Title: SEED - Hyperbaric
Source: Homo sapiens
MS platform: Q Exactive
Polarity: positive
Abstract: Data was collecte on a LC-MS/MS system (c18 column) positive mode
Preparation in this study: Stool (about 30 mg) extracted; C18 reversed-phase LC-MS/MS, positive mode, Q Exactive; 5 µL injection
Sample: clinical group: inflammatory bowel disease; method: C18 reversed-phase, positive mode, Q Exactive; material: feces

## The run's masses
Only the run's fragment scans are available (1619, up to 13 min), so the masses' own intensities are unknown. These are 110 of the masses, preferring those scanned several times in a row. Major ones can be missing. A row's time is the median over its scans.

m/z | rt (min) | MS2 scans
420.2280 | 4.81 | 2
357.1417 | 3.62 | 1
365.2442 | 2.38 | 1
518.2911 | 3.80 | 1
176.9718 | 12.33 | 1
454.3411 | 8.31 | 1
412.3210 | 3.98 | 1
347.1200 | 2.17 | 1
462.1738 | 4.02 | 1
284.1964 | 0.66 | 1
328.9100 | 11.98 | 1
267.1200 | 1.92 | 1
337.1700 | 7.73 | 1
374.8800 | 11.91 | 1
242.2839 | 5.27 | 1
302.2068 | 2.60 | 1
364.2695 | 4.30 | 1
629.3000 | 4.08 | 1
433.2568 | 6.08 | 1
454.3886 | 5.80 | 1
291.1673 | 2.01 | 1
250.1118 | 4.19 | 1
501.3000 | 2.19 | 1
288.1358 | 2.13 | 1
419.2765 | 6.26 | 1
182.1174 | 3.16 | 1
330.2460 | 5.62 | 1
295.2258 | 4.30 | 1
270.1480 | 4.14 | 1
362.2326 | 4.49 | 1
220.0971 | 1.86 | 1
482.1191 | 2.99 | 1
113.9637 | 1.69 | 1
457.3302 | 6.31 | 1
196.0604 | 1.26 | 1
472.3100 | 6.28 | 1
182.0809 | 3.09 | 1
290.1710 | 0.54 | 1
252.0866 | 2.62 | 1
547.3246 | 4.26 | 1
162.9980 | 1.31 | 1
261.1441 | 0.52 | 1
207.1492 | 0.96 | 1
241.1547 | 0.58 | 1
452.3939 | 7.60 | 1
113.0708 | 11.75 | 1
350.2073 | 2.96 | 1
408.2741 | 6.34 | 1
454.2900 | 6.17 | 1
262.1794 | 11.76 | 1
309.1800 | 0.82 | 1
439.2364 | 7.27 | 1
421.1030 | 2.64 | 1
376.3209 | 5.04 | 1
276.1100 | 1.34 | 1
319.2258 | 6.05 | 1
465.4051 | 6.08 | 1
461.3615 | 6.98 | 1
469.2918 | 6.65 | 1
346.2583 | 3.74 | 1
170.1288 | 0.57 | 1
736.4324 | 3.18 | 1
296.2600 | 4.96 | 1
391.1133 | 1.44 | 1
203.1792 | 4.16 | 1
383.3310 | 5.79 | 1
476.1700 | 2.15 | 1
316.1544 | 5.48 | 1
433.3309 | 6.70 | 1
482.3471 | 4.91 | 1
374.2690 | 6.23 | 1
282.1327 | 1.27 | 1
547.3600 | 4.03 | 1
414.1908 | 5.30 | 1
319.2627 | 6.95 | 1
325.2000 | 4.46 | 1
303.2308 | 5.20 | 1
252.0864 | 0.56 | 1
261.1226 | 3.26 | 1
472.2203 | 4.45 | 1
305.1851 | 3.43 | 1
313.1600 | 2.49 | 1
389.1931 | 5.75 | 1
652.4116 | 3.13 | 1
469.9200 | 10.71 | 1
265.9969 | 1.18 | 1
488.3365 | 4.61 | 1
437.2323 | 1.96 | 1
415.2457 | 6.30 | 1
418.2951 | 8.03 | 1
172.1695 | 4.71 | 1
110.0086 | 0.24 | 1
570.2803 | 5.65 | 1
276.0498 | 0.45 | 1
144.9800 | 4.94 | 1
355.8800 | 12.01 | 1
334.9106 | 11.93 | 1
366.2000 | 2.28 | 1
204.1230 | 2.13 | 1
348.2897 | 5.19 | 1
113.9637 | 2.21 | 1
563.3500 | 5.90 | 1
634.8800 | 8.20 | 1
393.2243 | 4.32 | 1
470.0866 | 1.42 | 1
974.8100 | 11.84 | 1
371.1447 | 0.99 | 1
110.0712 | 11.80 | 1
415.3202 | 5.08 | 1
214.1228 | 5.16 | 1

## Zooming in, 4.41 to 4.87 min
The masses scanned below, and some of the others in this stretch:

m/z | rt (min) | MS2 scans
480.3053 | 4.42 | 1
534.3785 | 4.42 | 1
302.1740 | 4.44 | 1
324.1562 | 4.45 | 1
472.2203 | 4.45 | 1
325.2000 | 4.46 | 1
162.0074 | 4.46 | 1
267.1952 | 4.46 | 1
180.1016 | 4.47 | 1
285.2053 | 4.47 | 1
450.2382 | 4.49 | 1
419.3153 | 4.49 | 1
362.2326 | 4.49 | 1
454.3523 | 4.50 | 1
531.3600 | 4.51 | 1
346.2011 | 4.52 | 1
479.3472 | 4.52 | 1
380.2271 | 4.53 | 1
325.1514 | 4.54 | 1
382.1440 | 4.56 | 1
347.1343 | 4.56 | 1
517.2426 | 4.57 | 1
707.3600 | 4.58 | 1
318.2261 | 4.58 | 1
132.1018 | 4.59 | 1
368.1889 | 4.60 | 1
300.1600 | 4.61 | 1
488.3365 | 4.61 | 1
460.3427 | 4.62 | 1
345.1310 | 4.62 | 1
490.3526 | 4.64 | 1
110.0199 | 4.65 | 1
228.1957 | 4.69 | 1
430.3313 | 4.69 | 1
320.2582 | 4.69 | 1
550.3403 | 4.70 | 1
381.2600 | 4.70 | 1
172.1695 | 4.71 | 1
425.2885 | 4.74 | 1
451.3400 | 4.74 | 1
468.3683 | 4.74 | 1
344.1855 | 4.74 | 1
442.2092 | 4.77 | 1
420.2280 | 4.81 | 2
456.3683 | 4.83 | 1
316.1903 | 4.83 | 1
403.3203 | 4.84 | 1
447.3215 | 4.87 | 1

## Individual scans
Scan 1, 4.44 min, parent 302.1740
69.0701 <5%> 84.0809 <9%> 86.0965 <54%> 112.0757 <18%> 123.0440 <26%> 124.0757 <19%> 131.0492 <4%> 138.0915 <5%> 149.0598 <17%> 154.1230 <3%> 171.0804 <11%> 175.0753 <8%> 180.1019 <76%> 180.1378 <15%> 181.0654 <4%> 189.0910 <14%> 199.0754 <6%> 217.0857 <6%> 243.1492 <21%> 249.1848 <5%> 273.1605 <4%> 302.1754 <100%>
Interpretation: Ion C18H24NO3+, likely [M+H]+ of C18H23NO3; structure open. (p = 0.75).
Candidates for C18H23NO3 [M+H]+, with the chance of each: O=C(C=CC=CCCc1ccc(O)c(O)c1)N1CCCCC1 (in silico) (0.19) | something else (0.81)
Peak assignments: m/z 302.1754 C18H24NO3+ (precursor) | m/z 217.0857 C13H13O3+ loss of C5H11N | m/z 199.0754 C13H11O2+ | m/z 189.0910 C12H13O2+ | m/z 180.1378 C11H18NO+ | m/z 180.1019 C10H14NO2+ | m/z 175.0753 C11H11O2+ | m/z 171.0804 C12H11O+ | m/z 154.1230 C9H16NO+ | m/z 149.0598 C9H9O2+ | m/z 138.0915 C8H12NO+ | m/z 131.0492 C9H7O+ | m/z 124.0757 C7H10NO+ | m/z 123.0440 C7H7O2+ | m/z 112.0757 C6H10NO+ | m/z 86.0965 C5H12N+ | m/z 84.0809 C5H10N+ | m/z 69.0701 C5H9+

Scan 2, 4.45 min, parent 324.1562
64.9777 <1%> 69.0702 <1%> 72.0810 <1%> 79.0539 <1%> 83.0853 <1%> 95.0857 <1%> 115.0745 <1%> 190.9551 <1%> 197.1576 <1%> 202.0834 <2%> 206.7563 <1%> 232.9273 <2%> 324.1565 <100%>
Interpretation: Comes out with scan 1, and the two masses fit one molecule, C18H23NO3, as [M+H]+ there and [M+Na]+ here. The ion is then C18H23NNaO3+.
Peak assignments: m/z 324.1565 C18H23NNaO3+ (precursor) | m/z 202.0834 C10H13NNaO2+ | m/z 115.0745 C6H11O2+ | m/z 95.0857 C7H11+ | m/z 83.0853 C6H11+ | m/z 79.0539 C6H7+ | m/z 72.0810 C4H10N+ | m/z 69.0702 C5H9+

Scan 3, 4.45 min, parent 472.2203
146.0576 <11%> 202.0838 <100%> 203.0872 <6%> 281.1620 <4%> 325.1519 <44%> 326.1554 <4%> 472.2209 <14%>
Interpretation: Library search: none. Candidate ion formulas, none certain: C26H31N3NaO4+, score 0.20.

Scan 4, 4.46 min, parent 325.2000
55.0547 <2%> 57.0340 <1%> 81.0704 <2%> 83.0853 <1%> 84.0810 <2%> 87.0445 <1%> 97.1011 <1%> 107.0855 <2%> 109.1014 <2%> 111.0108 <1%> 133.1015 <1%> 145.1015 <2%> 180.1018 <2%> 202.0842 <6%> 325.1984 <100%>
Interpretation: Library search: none. No confident formula. Fragments with one fitting formula: 145.1015 C11H13+, 133.1015 C10H13+, 109.1014 C8H13+, 107.0855 C8H11+, 97.1011 C7H13+, 87.0445 C4H7O2+, 84.0810 C5H10N+, 83.0853 C6H11+, 81.0704 C6H9+, 57.0340 C3H5O+, 55.0547 C4H7+. Often a marker: 84.0810 (lysine or pipecolate immonium); isomers are possible.

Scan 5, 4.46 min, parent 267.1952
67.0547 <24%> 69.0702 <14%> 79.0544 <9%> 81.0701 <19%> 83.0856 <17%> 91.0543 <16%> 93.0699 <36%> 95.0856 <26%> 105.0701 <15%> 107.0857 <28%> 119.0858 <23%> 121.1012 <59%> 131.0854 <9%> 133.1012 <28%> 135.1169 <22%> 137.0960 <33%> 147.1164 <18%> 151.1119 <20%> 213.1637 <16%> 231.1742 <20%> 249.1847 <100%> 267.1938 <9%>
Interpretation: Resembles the [M+H-2H2O]+ spectrum of FA 18:2;O3 (m/z 293.2111); the precursor differs by -C2H2. (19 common, 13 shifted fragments) That gives C16H27O3+. The formula is firmer than the structure.
Peak assignments: m/z 267.1938 C16H27O3+ (precursor) | m/z 249.1847 C16H25O2+ loss of H2O | m/z 231.1742 C16H23O+ loss of 2 H2O | m/z 213.1637 C16H21+ loss of 3 H2O | m/z 151.1119 C10H15O+ | m/z 147.1164 C11H15+ | m/z 137.0960 C9H13O+ | m/z 135.1169 C10H15+ | m/z 133.1012 C10H13+ | m/z 131.0854 C10H11+ | m/z 121.1012 C9H13+ | m/z 119.0858 C9H11+ | m/z 107.0857 C8H11+ | m/z 105.0701 C8H9+ | m/z 95.0856 C7H11+ | m/z 93.0699 C7H9+ | m/z 91.0543 C7H7+ | m/z 83.0856 C6H11+ | m/z 81.0701 C6H9+ | m/z 79.0544 C6H7+ | m/z 69.0702 C5H9+ | m/z 67.0547 C5H7+

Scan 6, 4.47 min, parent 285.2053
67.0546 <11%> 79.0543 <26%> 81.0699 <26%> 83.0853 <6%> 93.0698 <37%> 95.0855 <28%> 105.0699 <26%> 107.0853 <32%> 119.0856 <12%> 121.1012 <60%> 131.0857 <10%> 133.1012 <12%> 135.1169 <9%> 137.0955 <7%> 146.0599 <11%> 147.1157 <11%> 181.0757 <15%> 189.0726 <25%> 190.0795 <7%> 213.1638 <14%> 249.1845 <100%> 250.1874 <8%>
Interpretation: Ion formula C16H29O4+; adduct and structure open. (p = 1.00).
Peak assignments: m/z 249.1845 C16H25O2+ loss of 2 H2O | m/z 213.1638 C16H21+ | m/z 137.0955 C9H13O+ | m/z 135.1169 C10H15+ | m/z 133.1012 C10H13+ | m/z 131.0857 C10H11+ | m/z 121.1012 C9H13+ | m/z 119.0856 C9H11+ | m/z 107.0853 C8H11+ | m/z 105.0699 C8H9+ | m/z 95.0855 C7H11+ | m/z 93.0698 C7H9+ | m/z 83.0853 C6H11+ | m/z 81.0699 C6H9+ | m/z 79.0543 C6H7+ | m/z 67.0546 C5H7+

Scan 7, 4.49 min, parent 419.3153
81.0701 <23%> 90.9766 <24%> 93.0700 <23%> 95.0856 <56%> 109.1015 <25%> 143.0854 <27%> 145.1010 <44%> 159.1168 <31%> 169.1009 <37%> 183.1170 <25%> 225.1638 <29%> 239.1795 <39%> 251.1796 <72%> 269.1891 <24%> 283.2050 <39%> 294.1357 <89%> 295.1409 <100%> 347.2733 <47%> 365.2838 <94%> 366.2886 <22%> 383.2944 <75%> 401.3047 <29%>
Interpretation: Best ion formula, uncertain: C26H43O4+. (p = 0.89).
Candidates for C26H42O4 [M+H]+, with the chance of each: Maxacalcitol, C=C1C(=CC=C2CCCC3(C)C2CCC3C(C)OCCC(C)(C)O)CC(O)CC1O (0.23) | 24-northornasterol A, CC(C)C(=O)CC(C)(O)C1CCC2C3CC(O)C4CC(O)CCC4(C)C3=CCC21C (0.06) | C=C1C(=CC=C2CCCC3(C)C2CCC3C(C)(O)CCC(C)(C)O)CC(O)CC1O (0.04) | something else (0.67)
Peak assignments: m/z 401.3047 C26H41O3+ loss of H2O | m/z 383.2944 C26H39O2+ loss of 2 H2O | m/z 365.2838 C26H37O+ loss of 3 H2O | m/z 347.2733 C26H35+ | m/z 225.1638 C17H21+ | m/z 183.1170 C14H15+ | m/z 169.1009 C13H13+ | m/z 159.1168 C12H15+ | m/z 145.1010 C11H13+ | m/z 143.0854 C11H11+ | m/z 109.1015 C8H13+ | m/z 95.0856 C7H11+ | m/z 93.0700 C7H9+ | m/z 81.0701 C6H9+

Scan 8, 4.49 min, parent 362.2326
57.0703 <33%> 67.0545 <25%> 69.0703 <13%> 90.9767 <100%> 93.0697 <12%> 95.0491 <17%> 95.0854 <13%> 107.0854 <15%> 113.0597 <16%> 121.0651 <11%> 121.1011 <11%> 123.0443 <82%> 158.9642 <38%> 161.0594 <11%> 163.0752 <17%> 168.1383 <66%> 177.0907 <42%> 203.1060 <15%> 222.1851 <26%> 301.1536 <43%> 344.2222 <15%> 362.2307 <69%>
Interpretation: Ion C21H32NO4+, likely [M+H]+ of C21H31NO4; structure open. (p = 0.75).
Peak assignments: m/z 362.2307 C21H32NO4+ (precursor) | m/z 344.2222 C21H30NO3+ loss of H2O | m/z 222.1851 C14H24NO+ | m/z 203.1060 C13H15O2+ | m/z 177.0907 C11H13O2+ | m/z 168.1383 C10H18NO+ | m/z 163.0752 C10H11O2+ | m/z 161.0594 C10H9O2+ | m/z 123.0443 C7H7O2+ | m/z 121.1011 C9H13+ | m/z 121.0651 C8H9O+ | m/z 113.0597 C6H9O2+ | m/z 107.0854 C8H11+ | m/z 95.0854 C7H11+ | m/z 95.0491 C6H7O+ | m/z 93.0697 C7H9+ | m/z 69.0703 C5H9+ | m/z 67.0545 C5H7+ | m/z 57.0703 C4H9+

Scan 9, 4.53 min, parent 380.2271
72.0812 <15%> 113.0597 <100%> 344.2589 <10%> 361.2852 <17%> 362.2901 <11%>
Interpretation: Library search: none. Candidate ion formulas, none certain: C17H34NO8+, score 0.28. Fragments with one fitting formula: 113.0597 C6H9O2+, 72.0812 C4H10N+.

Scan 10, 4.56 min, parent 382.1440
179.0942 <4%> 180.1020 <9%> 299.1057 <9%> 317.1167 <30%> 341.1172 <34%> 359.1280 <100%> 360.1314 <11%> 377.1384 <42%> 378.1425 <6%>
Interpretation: Best ion formula, uncertain: C25H20NO3+. Much of the strong signal is not assigned to this ion.

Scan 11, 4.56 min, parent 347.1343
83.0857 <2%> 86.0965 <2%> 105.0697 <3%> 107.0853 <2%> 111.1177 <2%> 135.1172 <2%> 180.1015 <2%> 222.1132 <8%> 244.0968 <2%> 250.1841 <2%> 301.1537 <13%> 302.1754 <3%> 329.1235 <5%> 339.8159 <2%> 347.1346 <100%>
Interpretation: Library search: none. No confident formula. Precursor loses H2O to 329.1235. Fragments with one fitting formula: 135.1172 C10H15+, 107.0853 C8H11+, 105.0697 C8H9+, 86.0965 C5H12N+, 83.0857 C6H11+. Often a marker: 86.0965 (leucine or isoleucine immonium); isomers are possible.

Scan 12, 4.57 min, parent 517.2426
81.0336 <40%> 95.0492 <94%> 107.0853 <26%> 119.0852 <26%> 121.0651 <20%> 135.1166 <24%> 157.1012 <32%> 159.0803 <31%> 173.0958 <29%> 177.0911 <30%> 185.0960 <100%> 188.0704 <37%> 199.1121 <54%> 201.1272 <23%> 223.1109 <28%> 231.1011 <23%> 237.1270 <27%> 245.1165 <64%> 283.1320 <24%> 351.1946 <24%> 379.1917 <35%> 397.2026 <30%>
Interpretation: Ion C28H37O9+, likely [M+H]+ of C28H36O9; structure open. (p = 0.79).
Peak assignments: m/z 397.2026 C24H29O5+ | m/z 379.1917 C24H27O4+ | m/z 351.1946 C23H27O3+ | m/z 283.1320 C18H19O3+ | m/z 245.1165 C15H17O3+ | m/z 237.1270 C17H17O+ | m/z 231.1011 C14H15O3+ | m/z 223.1109 C16H15O+ | m/z 201.1272 C14H17O+ | m/z 199.1121 C14H15O+ | m/z 185.0960 C13H13O+ | m/z 177.0911 C11H13O2+ | m/z 173.0958 C12H13O+ | m/z 159.0803 C11H11O+ | m/z 157.1012 C12H13+ | m/z 135.1166 C10H15+ | m/z 121.0651 C8H9O+ | m/z 119.0852 C9H11+ | m/z 107.0853 C8H11+ | m/z 95.0492 C6H7O+ | m/z 81.0336 C5H5O+

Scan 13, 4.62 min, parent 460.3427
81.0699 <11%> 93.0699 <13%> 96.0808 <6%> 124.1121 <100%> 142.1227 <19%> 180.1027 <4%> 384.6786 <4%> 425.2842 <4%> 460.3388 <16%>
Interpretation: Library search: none. Candidate ion formulas, none certain: C28H46NO4+, score 0.69. If C28H46NO4+: peaks explained: 180.1027 C10H14NO2+, 142.1227 C8H16NO+, 124.1121 C8H14N+, 96.0808 C6H10N+, 93.0699 C7H9+, 81.0699 C6H9+.

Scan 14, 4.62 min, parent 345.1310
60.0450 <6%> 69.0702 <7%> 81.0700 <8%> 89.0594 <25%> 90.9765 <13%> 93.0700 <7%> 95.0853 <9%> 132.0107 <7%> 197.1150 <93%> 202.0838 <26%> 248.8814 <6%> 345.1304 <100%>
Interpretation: Best ion formula, uncertain: C17H22NaO6+. (p = 0.76).
Peak assignments: m/z 345.1304 C17H22NaO6+ (precursor) | m/z 197.1150 C9H18NaO3+ | m/z 95.0853 C7H11+ | m/z 93.0700 C7H9+ | m/z 89.0594 C4H9O2+ | m/z 81.0700 C6H9+ | m/z 69.0702 C5H9+

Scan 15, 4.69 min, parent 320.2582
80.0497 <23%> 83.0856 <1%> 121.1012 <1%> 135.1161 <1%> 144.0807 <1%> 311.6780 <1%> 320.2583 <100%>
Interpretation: Ion C20H34NO2+, likely [M]+ of C20H34NO2; structure open. (p = 0.73).
Candidates for C20H34NO2 [M]+, with the chance of each: 15-pyridin-1-ium-1-ylpentadecanoic acid, O=C(O)CCCCCCCCCCCCCC[n+]1ccccc1 (0.45) | something else (0.55)
Peak assignments: m/z 320.2583 C20H34NO2+ (precursor) | m/z 144.0807 C10H10N+ | m/z 135.1161 C10H15+ | m/z 121.1012 C9H13+ | m/z 83.0856 C6H11+ | m/z 80.0497 C5H6N+

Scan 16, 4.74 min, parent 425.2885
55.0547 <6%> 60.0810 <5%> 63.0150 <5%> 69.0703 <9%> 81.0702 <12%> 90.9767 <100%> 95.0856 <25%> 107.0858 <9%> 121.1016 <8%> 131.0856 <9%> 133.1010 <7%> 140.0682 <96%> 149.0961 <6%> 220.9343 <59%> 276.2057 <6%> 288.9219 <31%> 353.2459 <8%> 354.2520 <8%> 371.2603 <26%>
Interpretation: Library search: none. No confident formula. Fragments with one fitting formula: 149.0961 C10H13O+, 133.1010 C10H13+, 131.0856 C10H11+, 121.1016 C9H13+, 107.0858 C8H11+, 95.0856 C7H11+, 81.0702 C6H9+, 69.0703 C5H9+, 60.0810 C3H10N+, 55.0547 C4H7+.

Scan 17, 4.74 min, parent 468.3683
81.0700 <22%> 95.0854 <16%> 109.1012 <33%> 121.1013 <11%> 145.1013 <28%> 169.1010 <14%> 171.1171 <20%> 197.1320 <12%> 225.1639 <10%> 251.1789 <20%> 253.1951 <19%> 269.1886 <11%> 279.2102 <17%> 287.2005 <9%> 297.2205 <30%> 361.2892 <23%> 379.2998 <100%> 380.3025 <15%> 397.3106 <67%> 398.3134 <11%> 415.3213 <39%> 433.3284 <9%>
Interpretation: Ion C27H50NO5+, likely [M+NH4]+ of C27H46O5; structure open. (p = 0.95). Class: Steroids and steroid derivatives.
Peak assignments: m/z 415.3213 C27H43O3+ loss of 2 H2O + NH3 | m/z 397.3106 C27H41O2+ | m/z 379.2998 C27H39O+ | m/z 253.1951 C19H25+ | m/z 251.1789 C19H23+ | m/z 225.1639 C17H21+ | m/z 197.1320 C15H17+ | m/z 171.1171 C13H15+ | m/z 169.1010 C13H13+ | m/z 145.1013 C11H13+ | m/z 121.1013 C9H13+ | m/z 109.1012 C8H13+ | m/z 95.0854 C7H11+ | m/z 81.0700 C6H9+

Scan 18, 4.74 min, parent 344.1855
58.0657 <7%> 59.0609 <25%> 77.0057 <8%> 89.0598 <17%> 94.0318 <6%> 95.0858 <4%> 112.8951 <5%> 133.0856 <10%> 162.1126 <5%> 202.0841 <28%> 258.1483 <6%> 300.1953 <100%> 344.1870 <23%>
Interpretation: Ion formula C20H26NO4+; adduct and structure open. (p = 0.92).
Peak assignments: m/z 344.1870 C20H26NO4+ (precursor) | m/z 300.1953 C19H26NO2+ loss of CO2 | m/z 258.1483 C16H20NO2+ loss of C4H6O2 | m/z 162.1126 C7H16NO3+ | m/z 95.0858 C7H11+ | m/z 58.0657 C3H8N+

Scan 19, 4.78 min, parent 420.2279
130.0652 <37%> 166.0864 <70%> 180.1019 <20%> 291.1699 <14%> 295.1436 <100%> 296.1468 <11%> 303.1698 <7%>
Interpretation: Best ion formula, uncertain: C25H30N3O3+. (p = 0.61).
Peak assignments: m/z 303.1698 C17H23N2O3+ | m/z 295.1436 C18H19N2O2+ | m/z 291.1699 C16H23N2O3+ | m/z 180.1019 C10H14NO2+ | m/z 166.0864 C9H12NO2+ | m/z 130.0652 C9H8N+

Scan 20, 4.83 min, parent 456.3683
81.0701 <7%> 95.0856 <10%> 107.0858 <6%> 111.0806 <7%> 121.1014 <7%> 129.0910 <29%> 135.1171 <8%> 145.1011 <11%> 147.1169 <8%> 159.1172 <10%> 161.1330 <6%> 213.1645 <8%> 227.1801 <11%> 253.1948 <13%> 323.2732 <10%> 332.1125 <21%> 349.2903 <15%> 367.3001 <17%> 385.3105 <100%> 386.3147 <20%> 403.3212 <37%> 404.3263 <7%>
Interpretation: [M+NH4]+ of C26H46O5; a weak lead is CC(O)C(O)CCC(C)C1CCC2C3C(O)CC4CC(O)CCC4(C)C3CC(O)C12C or something close to it. (p = 0.52). Class: Steroids and steroid derivatives.
Candidates for C26H46O5 [M+NH4]+, with the chance of each: CC(O)C(O)CCC(C)C1CCC2C3C(O)CC4CC(O)CCC4(C)C3CC(O)C12C (0.22) | CC(CCC(O)CCO)C1CCC2C3C(O)CC4CC(O)CCC4(C)C3CC(O)C12C (0.13) | something else (0.65)
Peak assignments: m/z 403.3212 C26H43O3+ loss of 2 H2O + NH3 | m/z 385.3105 C26H41O2+ | m/z 367.3001 C26H39O+ | m/z 323.2732 C24H35+ | m/z 227.1801 C17H23+ | m/z 213.1645 C16H21+ | m/z 161.1330 C12H17+ | m/z 159.1172 C12H15+ | m/z 147.1169 C11H15+ | m/z 145.1011 C11H13+ | m/z 135.1171 C10H15+ | m/z 129.0910 C7H13O2+ | m/z 121.1014 C9H13+ | m/z 111.0806 C7H11O+ | m/z 107.0858 C8H11+ | m/z 95.0856 C7H11+ | m/z 81.0701 C6H9+

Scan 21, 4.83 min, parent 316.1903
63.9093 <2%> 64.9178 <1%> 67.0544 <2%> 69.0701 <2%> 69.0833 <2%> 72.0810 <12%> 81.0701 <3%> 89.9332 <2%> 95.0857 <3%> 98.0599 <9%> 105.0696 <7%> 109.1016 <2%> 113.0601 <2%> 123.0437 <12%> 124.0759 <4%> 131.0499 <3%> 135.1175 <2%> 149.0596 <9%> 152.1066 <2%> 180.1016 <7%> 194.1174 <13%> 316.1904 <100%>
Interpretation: Ion C19H26NO3+, likely [M+H]+ of C19H25NO3; structure open. (p = 0.71).
Candidates for C19H25NO3 [M+H]+, with the chance of each: O=C(C=CCCCCC=Cc1ccc(O)c(O)c1)N1CCCC1 (in silico) (0.17) | something else (0.83)
Peak assignments: m/z 316.1904 C19H26NO3+ (precursor) | m/z 194.1174 C11H16NO2+ | m/z 180.1016 C10H14NO2+ | m/z 152.1066 C9H14NO+ | m/z 149.0596 C9H9O2+ | m/z 135.1175 C10H15+ | m/z 131.0499 C9H7O+ | m/z 124.0759 C7H10NO+ | m/z 123.0437 C7H7O2+ | m/z 113.0601 C6H9O2+ | m/z 109.1016 C8H13+ | m/z 105.0696 C8H9+ | m/z 98.0599 C5H8NO+ | m/z 95.0857 C7H11+ | m/z 81.0701 C6H9+ | m/z 72.0810 C4H10N+ | m/z 69.0701 C5H9+ | m/z 67.0544 C5H7+

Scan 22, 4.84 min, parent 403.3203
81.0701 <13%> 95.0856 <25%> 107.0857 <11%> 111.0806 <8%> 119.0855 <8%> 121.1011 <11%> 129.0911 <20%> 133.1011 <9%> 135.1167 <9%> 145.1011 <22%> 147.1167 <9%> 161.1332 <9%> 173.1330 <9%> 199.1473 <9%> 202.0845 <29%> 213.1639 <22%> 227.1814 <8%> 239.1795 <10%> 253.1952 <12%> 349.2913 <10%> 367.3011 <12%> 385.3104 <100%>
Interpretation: Appears at about the same time as scan 20, and the two masses fit one molecule, C26H46O5, as [M+NH4]+ there and [M+H-2H2O]+ here. The ion is then C26H43O3+.
Peak assignments: m/z 385.3104 C26H41O2+ loss of H2O | m/z 367.3011 C26H39O+ loss of 2 H2O | m/z 213.1639 C16H21+ | m/z 199.1473 C15H19+ | m/z 173.1330 C13H17+ | m/z 161.1332 C12H17+ | m/z 147.1167 C11H15+ | m/z 145.1011 C11H13+ | m/z 135.1167 C10H15+ | m/z 133.1011 C10H13+ | m/z 129.0911 C7H13O2+ | m/z 121.1011 C9H13+ | m/z 119.0855 C9H11+ | m/z 111.0806 C7H11O+ | m/z 107.0857 C8H11+ | m/z 95.0856 C7H11+ | m/z 81.0701 C6H9+

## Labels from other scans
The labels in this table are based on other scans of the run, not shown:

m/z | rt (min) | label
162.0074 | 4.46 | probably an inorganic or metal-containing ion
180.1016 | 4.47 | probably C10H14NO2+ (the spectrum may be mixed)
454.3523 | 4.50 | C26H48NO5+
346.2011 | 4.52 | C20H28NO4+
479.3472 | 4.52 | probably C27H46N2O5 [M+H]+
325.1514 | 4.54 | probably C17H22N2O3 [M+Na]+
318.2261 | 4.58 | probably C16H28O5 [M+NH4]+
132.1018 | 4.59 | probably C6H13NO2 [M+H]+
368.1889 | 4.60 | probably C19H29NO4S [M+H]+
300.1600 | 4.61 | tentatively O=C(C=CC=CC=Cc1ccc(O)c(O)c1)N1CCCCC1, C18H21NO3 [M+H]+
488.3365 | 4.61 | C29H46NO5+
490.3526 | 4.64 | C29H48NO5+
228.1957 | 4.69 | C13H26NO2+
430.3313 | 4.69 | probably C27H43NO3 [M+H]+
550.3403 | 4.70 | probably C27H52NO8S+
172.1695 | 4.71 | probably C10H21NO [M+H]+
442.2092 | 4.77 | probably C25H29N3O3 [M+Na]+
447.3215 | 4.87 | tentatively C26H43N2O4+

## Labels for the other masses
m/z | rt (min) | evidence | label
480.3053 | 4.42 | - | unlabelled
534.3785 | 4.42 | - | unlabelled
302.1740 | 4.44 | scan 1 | probably C18H23NO3 [M+H]+
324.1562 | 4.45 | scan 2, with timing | probably [M+Na]+ of the molecule that gives 302.1740 (C18H23NO3)
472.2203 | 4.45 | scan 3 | unlabelled
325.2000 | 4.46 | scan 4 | unlabelled
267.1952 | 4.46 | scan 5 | C16H27O3+
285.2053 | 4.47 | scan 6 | C16H29O4+
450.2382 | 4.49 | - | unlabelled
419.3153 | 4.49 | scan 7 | tentatively C26H43O4+
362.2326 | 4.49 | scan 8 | probably C21H31NO4 [M+H]+
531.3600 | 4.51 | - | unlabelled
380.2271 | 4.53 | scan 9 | unlabelled
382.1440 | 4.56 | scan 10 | tentatively C25H20NO3+ (the spectrum may be mixed)
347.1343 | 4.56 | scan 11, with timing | probably [M+2Na-H]+ of the molecule that gives 325.1514 (C17H22N2O3)
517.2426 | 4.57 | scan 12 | probably C28H36O9 [M+H]+
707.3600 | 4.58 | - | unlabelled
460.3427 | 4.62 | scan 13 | unlabelled
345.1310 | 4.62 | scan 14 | tentatively C17H22NaO6+
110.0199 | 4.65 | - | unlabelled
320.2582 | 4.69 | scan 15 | probably C20H34NO2 [M]+
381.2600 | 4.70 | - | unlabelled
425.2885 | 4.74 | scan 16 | unlabelled
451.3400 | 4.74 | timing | probably [M+H]+ of the molecule that gives 468.3683 (C27H46O5)
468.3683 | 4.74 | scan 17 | probably C27H46O5 [M+NH4]+
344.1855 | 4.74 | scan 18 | C20H26NO4+
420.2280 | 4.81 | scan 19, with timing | probably [M+H]+ of the molecule that gives 442.2092 (C25H29N3O3)
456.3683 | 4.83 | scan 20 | tentatively CC(O)C(O)CCC(C)C1CCC2C3C(O)CC4CC(O)CCC4(C)C3CC(O)C12C or an isomer, C26H46O5 [M+NH4]+
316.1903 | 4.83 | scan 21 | probably C19H25NO3 [M+H]+
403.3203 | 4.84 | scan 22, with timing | probably [M+H-2H2O]+ of the molecule that gives 456.3683 (C26H46O5)

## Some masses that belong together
- At 4.44 min, 2 masses probably come from one molecule, C18H23NO3: 302.1740 [M+H]+ and 324.1562 [M+Na]+.
- At 4.54 min, 2 masses probably come from one molecule, C17H22N2O3: 325.1514 [M+Na]+ and 347.1343 [M+2Na-H]+.
- At 4.74 min, 2 masses probably come from one molecule, C27H46O5: 468.3683 [M+NH4]+ and 451.3400 [M+H]+.
- At 4.77 min, 2 masses probably come from one molecule, C25H29N3O3: 442.2092 [M+Na]+ and 420.2280 [M+H]+.
- At 4.83 min, 2 masses probably come from one molecule, tentatively CC(O)C(O)CCC(C)C1CCC2C3C(O)CC4CC(O)CCC4(C)C3CC(O)C12C or an isomer (C26H46O5): 456.3683 [M+NH4]+ and 403.3203 [M+H-2H2O]+.